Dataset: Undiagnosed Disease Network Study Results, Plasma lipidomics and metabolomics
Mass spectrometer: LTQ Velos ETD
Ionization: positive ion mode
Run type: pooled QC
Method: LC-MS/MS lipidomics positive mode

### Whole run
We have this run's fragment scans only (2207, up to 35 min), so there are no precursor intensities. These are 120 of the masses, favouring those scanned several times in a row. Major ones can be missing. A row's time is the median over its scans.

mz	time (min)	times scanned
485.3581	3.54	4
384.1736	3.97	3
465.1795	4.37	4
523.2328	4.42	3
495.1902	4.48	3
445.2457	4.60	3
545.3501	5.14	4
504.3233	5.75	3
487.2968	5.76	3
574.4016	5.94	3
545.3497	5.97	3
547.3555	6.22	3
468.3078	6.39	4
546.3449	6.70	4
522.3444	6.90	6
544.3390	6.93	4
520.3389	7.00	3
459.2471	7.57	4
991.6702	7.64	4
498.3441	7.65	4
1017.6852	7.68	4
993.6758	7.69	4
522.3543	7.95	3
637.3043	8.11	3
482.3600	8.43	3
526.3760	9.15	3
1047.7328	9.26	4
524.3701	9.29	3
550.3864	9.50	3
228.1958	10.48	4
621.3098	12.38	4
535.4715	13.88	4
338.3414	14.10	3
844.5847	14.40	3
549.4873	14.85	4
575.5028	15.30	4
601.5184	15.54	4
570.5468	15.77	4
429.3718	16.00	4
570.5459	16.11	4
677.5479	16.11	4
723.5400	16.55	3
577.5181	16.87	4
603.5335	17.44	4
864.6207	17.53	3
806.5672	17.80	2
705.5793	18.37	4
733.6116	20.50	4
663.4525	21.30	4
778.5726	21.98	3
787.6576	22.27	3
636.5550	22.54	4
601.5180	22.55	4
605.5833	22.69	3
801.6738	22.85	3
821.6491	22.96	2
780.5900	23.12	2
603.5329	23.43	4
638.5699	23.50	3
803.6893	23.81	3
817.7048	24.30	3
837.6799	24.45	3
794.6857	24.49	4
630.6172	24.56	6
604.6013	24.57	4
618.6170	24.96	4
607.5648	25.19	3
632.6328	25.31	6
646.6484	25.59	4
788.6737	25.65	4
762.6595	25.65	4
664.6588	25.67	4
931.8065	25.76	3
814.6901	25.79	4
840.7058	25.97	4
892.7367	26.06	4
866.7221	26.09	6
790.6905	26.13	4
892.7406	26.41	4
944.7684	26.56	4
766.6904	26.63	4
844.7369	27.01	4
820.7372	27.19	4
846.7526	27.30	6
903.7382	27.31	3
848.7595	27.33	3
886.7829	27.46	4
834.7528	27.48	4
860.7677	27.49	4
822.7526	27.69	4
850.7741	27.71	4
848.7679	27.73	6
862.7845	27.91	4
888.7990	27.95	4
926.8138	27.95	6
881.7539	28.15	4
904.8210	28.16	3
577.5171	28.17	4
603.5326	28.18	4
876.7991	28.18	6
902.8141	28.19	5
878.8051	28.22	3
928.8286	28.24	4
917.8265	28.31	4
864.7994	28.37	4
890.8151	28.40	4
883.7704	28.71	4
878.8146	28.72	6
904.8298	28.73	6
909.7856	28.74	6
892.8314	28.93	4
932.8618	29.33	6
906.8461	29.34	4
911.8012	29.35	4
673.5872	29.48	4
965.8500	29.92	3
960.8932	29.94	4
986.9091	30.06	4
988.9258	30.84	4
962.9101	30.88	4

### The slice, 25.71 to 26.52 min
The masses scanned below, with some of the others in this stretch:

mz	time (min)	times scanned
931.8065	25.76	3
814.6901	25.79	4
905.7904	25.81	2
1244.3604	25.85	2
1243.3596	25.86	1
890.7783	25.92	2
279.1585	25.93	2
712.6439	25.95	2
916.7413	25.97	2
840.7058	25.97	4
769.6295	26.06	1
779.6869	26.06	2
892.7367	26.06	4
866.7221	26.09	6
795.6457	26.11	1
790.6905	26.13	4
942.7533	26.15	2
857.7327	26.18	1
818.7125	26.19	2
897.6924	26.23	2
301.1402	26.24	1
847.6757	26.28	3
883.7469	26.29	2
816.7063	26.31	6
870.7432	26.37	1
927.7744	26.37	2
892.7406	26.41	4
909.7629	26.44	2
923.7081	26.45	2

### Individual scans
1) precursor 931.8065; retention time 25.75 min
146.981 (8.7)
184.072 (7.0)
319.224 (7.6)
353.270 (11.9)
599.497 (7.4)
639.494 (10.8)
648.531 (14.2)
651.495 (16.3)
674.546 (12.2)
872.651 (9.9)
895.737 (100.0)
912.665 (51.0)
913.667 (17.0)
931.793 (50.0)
Best ion formula, uncertain: C57H107N2O7+. Another ion of the same compound would help confirm this.

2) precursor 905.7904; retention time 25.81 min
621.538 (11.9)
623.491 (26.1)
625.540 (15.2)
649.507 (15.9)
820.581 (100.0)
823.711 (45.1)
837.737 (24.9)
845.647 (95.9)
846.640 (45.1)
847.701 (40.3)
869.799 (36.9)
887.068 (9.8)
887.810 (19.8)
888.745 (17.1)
Best ion formula, uncertain: C55H105N2O7+. Another ion of the same compound would help confirm this.

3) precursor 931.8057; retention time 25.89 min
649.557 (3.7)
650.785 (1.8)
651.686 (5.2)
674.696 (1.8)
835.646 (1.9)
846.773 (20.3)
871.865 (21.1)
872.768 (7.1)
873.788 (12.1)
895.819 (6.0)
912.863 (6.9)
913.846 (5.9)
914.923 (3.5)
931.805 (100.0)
Best ion formula, uncertain: C57H107N2O7+. Another ion of the same compound would help confirm this.

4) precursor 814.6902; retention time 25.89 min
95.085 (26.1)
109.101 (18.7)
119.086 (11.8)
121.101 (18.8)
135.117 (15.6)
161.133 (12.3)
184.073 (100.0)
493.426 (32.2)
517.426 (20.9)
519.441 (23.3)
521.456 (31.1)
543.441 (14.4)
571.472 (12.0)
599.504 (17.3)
[M+NH4]+ of TG 48:5, C51H88O6 (rule-based lipid annotation).
Annotated peaks:
- 95.085 = C7H11+
- 109.101 = C8H13+
- 119.086 = C9H11+
- 121.101 = C9H13+
- 135.117 = C10H15+
- 161.133 = C12H17+
- 493.426 = C31H57O4+
- 517.426 = C33H57O4+
- 519.441 = C33H59O4+
- 521.456 = C33H61O4+
- 543.441 = C35H59O4+
- 571.472 = C37H63O4+
- 599.504 = C39H67O4+

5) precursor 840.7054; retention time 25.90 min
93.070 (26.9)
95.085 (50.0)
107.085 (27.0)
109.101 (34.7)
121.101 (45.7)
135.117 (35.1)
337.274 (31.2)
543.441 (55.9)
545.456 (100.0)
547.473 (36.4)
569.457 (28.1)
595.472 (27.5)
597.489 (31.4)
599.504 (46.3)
Lipid: TG 50:6 (C53H90O6, [M+NH4]+).
Annotated peaks:
- 93.070 = C7H9+
- 95.085 = C7H11+
- 107.085 = C8H11+
- 109.101 = C8H13+
- 121.101 = C9H13+
- 135.117 = C10H15+
- 337.274 = C21H37O3+
- 543.441 = C35H59O4+
- 545.456 = C35H61O4+
- 547.473 = C35H63O4+
- 569.457 = C37H61O4+
- 595.472 = C39H63O4+
- 597.489 = C39H65O4+
- 599.504 = C39H67O4+

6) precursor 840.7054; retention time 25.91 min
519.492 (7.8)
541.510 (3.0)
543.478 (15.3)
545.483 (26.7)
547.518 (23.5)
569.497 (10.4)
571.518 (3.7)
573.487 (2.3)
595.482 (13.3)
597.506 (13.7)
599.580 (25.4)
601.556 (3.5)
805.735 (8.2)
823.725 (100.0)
Best ion formula, uncertain: C53H94NO6+.

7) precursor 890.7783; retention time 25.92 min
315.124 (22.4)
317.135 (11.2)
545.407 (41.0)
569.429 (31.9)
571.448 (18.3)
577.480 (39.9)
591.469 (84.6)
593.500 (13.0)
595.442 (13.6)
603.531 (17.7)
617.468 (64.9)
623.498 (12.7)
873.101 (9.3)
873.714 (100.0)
Best ion formula, uncertain: C55H104NO7+. This scan alone may not settle the call.

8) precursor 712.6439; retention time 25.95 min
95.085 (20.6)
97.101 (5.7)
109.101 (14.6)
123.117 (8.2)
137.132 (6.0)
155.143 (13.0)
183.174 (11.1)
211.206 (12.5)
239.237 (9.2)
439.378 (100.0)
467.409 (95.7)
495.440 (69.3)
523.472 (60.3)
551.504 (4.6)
Lipid: TG 40:0 (C43H82O6, [M+NH4]+).
Annotated peaks:
- 95.085 = C7H11+
- 97.101 = C7H13+
- 109.101 = C8H13+
- 123.117 = C9H15+
- 137.132 = C10H17+
- 155.143 = C10H19O+
- 183.174 = C12H23O+
- 211.206 = C14H27O+
- 239.237 = C16H31O+
- 439.378 = C27H51O4+
- 467.409 = C29H55O4+
- 495.440 = C31H59O4+
- 523.472 = C33H63O4+
- 551.504 = C35H67O4+

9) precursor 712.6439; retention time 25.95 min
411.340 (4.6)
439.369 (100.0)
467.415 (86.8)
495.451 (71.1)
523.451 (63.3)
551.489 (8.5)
Best ion formula, uncertain: C43H86NO6+. This scan alone may not settle the call.

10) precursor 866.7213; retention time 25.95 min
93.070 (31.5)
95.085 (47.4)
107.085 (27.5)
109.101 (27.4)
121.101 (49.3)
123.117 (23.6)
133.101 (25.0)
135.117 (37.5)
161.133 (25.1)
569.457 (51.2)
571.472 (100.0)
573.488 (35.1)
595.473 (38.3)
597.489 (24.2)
Level 3: TG 52:7 | C55H92O6 | [M+NH4]+.
Annotated peaks:
- 93.070 = C7H9+
- 95.085 = C7H11+
- 107.085 = C8H11+
- 109.101 = C8H13+
- 121.101 = C9H13+
- 123.117 = C9H15+
- 133.101 = C10H13+
- 135.117 = C10H15+
- 161.133 = C12H17+
- 569.457 = C37H61O4+
- 571.472 = C37H63O4+
- 573.488 = C37H65O4+
- 595.473 = C39H63O4+
- 597.489 = C39H65O4+

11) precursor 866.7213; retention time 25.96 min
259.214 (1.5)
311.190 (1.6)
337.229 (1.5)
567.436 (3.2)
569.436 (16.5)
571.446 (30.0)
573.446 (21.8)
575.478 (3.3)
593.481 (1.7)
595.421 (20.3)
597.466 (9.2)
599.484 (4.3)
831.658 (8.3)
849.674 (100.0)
Best ion formula, uncertain: C55H96NO6+. This scan alone may not settle the call. Much of the strong signal is not assigned to this ion.

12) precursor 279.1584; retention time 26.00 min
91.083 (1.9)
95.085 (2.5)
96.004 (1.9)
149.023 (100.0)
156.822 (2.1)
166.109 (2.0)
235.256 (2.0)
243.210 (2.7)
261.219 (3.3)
Tentatively Dibutyl phthalate, CCCCOC(=O)c1ccccc1C(=O)OCCCC or a related isomer (C16H22O4, [M+H]+). Class: Benzene and substituted derivatives.
Annotated peaks:
- 149.023 = C8H5O3+

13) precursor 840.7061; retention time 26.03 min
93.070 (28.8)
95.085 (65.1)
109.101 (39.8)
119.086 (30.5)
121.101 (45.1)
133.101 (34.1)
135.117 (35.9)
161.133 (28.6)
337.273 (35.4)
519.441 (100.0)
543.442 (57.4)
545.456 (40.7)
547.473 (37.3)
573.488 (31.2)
[M+NH4]+ of TG 50:6, C53H90O6 (rule-based lipid annotation). Only the total of carbons and double bonds is known.
Annotated peaks:
- 93.070 = C7H9+
- 95.085 = C7H11+
- 109.101 = C8H13+
- 119.086 = C9H11+
- 121.101 = C9H13+
- 133.101 = C10H13+
- 135.117 = C10H15+
- 161.133 = C12H17+
- 337.273 = C21H37O3+
- 519.441 = C33H59O4+
- 543.442 = C35H59O4+
- 545.456 = C35H61O4+
- 547.473 = C35H63O4+
- 573.488 = C37H65O4+

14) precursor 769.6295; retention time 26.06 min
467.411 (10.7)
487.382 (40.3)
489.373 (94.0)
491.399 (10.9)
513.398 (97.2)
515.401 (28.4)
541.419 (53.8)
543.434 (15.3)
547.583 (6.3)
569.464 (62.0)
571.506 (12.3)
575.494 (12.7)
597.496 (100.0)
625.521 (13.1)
Best ion formula, uncertain: C47H86NaO6+. This scan alone may not settle the call.

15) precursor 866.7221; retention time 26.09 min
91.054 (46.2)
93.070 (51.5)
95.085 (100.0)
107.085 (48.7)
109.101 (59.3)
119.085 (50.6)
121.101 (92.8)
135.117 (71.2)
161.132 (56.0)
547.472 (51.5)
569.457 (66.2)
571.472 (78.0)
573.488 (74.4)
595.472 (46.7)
triacylglycerol; TG 52:7; C55H92O6; [M+NH4]+. Only the total of carbons and double bonds is known.
Annotated peaks:
- 91.054 = C7H7+
- 93.070 = C7H9+
- 95.085 = C7H11+
- 107.085 = C8H11+
- 109.101 = C8H13+
- 119.085 = C9H11+
- 121.101 = C9H13+
- 135.117 = C10H15+
- 161.132 = C12H17+
- 547.472 = C35H63O4+
- 569.457 = C37H61O4+
- 571.472 = C37H63O4+
- 573.488 = C37H65O4+
- 595.472 = C39H63O4+

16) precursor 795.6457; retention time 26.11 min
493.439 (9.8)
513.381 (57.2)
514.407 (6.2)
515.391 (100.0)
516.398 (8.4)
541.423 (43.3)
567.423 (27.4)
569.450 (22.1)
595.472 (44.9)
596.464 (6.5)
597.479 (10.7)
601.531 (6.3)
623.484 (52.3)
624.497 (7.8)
Best ion formula, uncertain: C49H88NaO6+. This scan alone may not settle the call.

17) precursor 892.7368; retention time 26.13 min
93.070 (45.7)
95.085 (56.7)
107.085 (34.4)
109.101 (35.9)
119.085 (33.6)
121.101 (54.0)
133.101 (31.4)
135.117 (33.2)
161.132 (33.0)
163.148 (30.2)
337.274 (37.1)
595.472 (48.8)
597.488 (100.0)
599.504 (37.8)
triacylglycerol; TG 54:8; C57H94O6; [M+NH4]+.
Annotated peaks:
- 93.070 = C7H9+
- 95.085 = C7H11+
- 107.085 = C8H11+
- 109.101 = C8H13+
- 119.085 = C9H11+
- 121.101 = C9H13+
- 133.101 = C10H13+
- 135.117 = C10H15+
- 161.132 = C12H17+
- 163.148 = C12H19+
- 337.274 = C21H37O3+
- 595.472 = C39H63O4+
- 597.488 = C39H65O4+
- 599.504 = C39H67O4+

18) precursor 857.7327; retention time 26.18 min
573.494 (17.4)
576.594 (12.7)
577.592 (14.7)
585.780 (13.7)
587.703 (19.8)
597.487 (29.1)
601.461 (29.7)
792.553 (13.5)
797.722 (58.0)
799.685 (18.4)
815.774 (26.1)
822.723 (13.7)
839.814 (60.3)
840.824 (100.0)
Best ion formula, uncertain: C53H97N2O6+. Another ion of the same compound would help confirm this.

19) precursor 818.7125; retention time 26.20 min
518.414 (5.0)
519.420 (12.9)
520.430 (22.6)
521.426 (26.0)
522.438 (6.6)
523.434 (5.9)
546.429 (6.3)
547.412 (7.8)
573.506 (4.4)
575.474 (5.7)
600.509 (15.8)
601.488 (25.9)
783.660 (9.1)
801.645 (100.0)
Best ion formula, uncertain: C51H94NO6+. What was isolated is the M+2 isotope of that ion.

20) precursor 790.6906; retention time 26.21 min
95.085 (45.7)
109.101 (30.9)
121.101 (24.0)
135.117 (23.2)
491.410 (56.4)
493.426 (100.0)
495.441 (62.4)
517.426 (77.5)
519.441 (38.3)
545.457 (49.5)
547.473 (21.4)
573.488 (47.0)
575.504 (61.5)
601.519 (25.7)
[M+NH4]+ of TG 46:3, C49H88O6 (rule-based lipid annotation).
Annotated peaks:
- 95.085 = C7H11+
- 109.101 = C8H13+
- 121.101 = C9H13+
- 135.117 = C10H15+
- 491.410 = C31H55O4+
- 493.426 = C31H57O4+
- 495.441 = C31H59O4+
- 517.426 = C33H57O4+
- 519.441 = C33H59O4+
- 545.457 = C35H61O4+
- 547.473 = C35H63O4+
- 573.488 = C37H65O4+
- 575.504 = C37H67O4+
- 601.519 = C39H69O4+

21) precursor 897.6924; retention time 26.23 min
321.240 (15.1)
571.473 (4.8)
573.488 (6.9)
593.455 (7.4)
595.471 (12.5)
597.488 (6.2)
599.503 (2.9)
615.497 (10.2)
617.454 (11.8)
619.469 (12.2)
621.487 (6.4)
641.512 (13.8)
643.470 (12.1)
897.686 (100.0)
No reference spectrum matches. Formula: undetermined.

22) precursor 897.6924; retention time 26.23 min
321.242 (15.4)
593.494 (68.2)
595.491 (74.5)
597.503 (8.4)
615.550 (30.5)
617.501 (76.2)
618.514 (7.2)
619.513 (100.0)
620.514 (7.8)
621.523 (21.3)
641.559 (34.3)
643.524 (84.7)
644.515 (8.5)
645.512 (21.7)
Best ion formula, uncertain: C57H94NaO6+. Class: Glycerolipids. This scan alone may not settle the call.
Annotated peaks:
- 321.242 = C20H33O3+
- 593.494 = C40H65O3+
- 597.503 = C43H65O+
- 615.550 = C44H71O+
- 643.524 = C39H72NaO5+

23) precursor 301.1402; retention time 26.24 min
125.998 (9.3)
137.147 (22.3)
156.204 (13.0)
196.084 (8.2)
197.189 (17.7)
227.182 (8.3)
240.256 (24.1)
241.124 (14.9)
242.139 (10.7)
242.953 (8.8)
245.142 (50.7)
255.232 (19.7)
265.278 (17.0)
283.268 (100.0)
Best ion formula, uncertain: C16H22NaO4+. This scan alone may not settle the call.

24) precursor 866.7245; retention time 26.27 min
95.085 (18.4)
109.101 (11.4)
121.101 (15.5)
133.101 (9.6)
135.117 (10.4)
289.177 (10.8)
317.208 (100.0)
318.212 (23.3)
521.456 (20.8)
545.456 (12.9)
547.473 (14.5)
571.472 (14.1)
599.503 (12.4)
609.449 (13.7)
Composition C55H96NO6+; not identified further. Class: Glycerolipids.
Annotated peaks:
- 95.085 = C7H11+
- 109.101 = C8H13+
- 121.101 = C9H13+
- 133.101 = C10H13+
- 135.117 = C10H15+
- 521.456 = C33H61O4+
- 545.456 = C35H61O4+
- 547.473 = C35H63O4+
- 571.472 = C37H63O4+
- 599.503 = C39H67O4+
- 609.449 = C39H61O5+

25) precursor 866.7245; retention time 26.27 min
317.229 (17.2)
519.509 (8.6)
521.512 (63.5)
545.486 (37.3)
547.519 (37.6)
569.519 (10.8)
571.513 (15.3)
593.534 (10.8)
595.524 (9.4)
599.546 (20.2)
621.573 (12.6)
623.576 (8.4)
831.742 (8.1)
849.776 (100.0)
Best ion formula, uncertain: C55H96NO6+. This scan alone may not settle the call.

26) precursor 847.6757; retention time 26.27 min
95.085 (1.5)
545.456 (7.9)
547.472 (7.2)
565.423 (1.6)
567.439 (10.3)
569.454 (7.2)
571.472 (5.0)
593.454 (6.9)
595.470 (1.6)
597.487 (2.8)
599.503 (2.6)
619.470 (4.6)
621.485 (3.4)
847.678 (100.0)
Likely formula C53H92O6 ([M+Na]+, ion C53H92NaO6+). Class: Glycerolipids.
Annotated peaks:
- 95.085 = C7H11+
- 545.456 = C35H61O4+
- 547.472 = C35H63O4+
- 569.454 = C35H62NaO4+
- 571.472 = C37H63O4+
- 597.487 = C39H65O4+
- 599.503 = C39H67O4+
- 619.470 = C39H64NaO4+
- 847.678 = C53H92NaO6+ (precursor)

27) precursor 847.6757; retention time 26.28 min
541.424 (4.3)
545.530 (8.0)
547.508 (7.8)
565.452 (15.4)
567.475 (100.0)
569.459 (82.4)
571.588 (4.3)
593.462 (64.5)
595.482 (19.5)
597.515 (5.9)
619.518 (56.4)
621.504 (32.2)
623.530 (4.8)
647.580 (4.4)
Composition C53H92NaO6+; not identified further. This scan alone may not settle the call.

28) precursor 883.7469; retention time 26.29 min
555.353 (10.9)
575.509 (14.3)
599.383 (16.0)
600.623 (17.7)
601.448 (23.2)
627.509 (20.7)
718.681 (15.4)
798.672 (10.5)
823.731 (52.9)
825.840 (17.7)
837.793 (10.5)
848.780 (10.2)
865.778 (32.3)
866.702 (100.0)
Best ion formula, uncertain: C55H99N2O6+. Another ion of the same compound would help confirm this.

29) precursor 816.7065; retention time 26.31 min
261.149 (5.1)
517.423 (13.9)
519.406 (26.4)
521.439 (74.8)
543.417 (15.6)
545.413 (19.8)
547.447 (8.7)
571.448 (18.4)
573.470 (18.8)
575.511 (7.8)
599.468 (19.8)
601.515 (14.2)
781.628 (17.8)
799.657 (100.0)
Best ion formula, uncertain: C51H94NO6+. Much of the strong signal is not assigned to this ion.

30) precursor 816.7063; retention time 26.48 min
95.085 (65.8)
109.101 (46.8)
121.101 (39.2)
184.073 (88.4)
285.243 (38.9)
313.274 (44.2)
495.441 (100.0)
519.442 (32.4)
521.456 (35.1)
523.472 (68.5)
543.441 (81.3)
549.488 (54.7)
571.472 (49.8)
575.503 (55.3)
[M+NH4]+ of TG 48:4, C51H90O6 (rule-based lipid annotation).
Annotated peaks:
- 95.085 = C7H11+
- 109.101 = C8H13+
- 121.101 = C9H13+
- 285.243 = C17H33O3+
- 313.274 = C19H37O3+
- 495.441 = C31H59O4+
- 519.442 = C33H59O4+
- 521.456 = C33H61O4+
- 523.472 = C33H63O4+
- 543.441 = C35H59O4+
- 549.488 = C35H65O4+
- 571.472 = C37H63O4+
- 575.503 = C37H67O4+

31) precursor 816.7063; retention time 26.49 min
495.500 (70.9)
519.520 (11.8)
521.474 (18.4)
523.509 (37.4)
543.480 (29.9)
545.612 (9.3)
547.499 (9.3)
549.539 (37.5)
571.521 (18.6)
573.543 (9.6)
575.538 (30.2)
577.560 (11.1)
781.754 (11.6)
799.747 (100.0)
Best ion formula, uncertain: C51H94NO6+.

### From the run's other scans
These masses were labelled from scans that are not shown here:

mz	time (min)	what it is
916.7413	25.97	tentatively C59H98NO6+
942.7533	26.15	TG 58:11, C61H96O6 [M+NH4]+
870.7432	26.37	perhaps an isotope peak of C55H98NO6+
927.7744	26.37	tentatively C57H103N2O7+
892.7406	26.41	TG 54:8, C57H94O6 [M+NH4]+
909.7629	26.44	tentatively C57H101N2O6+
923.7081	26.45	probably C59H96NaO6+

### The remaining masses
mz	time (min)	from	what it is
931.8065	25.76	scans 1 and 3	tentatively C57H107N2O7+
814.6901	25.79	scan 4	TG 48:5, C51H88O6 [M+NH4]+
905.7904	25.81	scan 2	tentatively C55H105N2O7+
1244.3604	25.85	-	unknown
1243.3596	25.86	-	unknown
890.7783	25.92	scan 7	tentatively C55H104NO7+
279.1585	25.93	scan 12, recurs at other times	tentatively Dibutyl phthalate or an isomer, C16H22O4 [M+H]+, usually a lab contaminant (perhaps background, or a peak's tail)
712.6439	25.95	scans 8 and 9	TG 40:0, C43H82O6 [M+NH4]+
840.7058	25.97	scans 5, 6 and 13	TG 50:6, C53H90O6 [M+NH4]+
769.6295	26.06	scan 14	tentatively C47H86NaO6+
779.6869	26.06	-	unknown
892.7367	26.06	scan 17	TG 54:8, C57H94O6 [M+NH4]+
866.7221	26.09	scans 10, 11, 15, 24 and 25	TG 52:7, C55H92O6 [M+NH4]+
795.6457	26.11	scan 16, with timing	probably [M+Na]+ of the molecule that gives 790.6905 (TG 46:3)
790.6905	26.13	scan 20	TG 46:3, C49H88O6 [M+NH4]+
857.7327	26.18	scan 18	tentatively C53H97N2O6+
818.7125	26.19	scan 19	perhaps an isotope peak of C51H94NO6+
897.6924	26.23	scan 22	tentatively C57H94NaO6+
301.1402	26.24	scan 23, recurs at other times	tentatively C16H22NaO4+ (perhaps background, or a peak's tail)
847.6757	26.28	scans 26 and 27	probably C53H92O6 [M+Na]+
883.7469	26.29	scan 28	tentatively C55H99N2O6+
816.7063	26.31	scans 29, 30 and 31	TG 48:4, C51H90O6 [M+NH4]+

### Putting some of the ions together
- At 26.13 min, 2 masses probably come from one molecule, TG 46:3 (C49H88O6): 790.6905 [M+NH4]+ and 795.6457 [M+Na]+.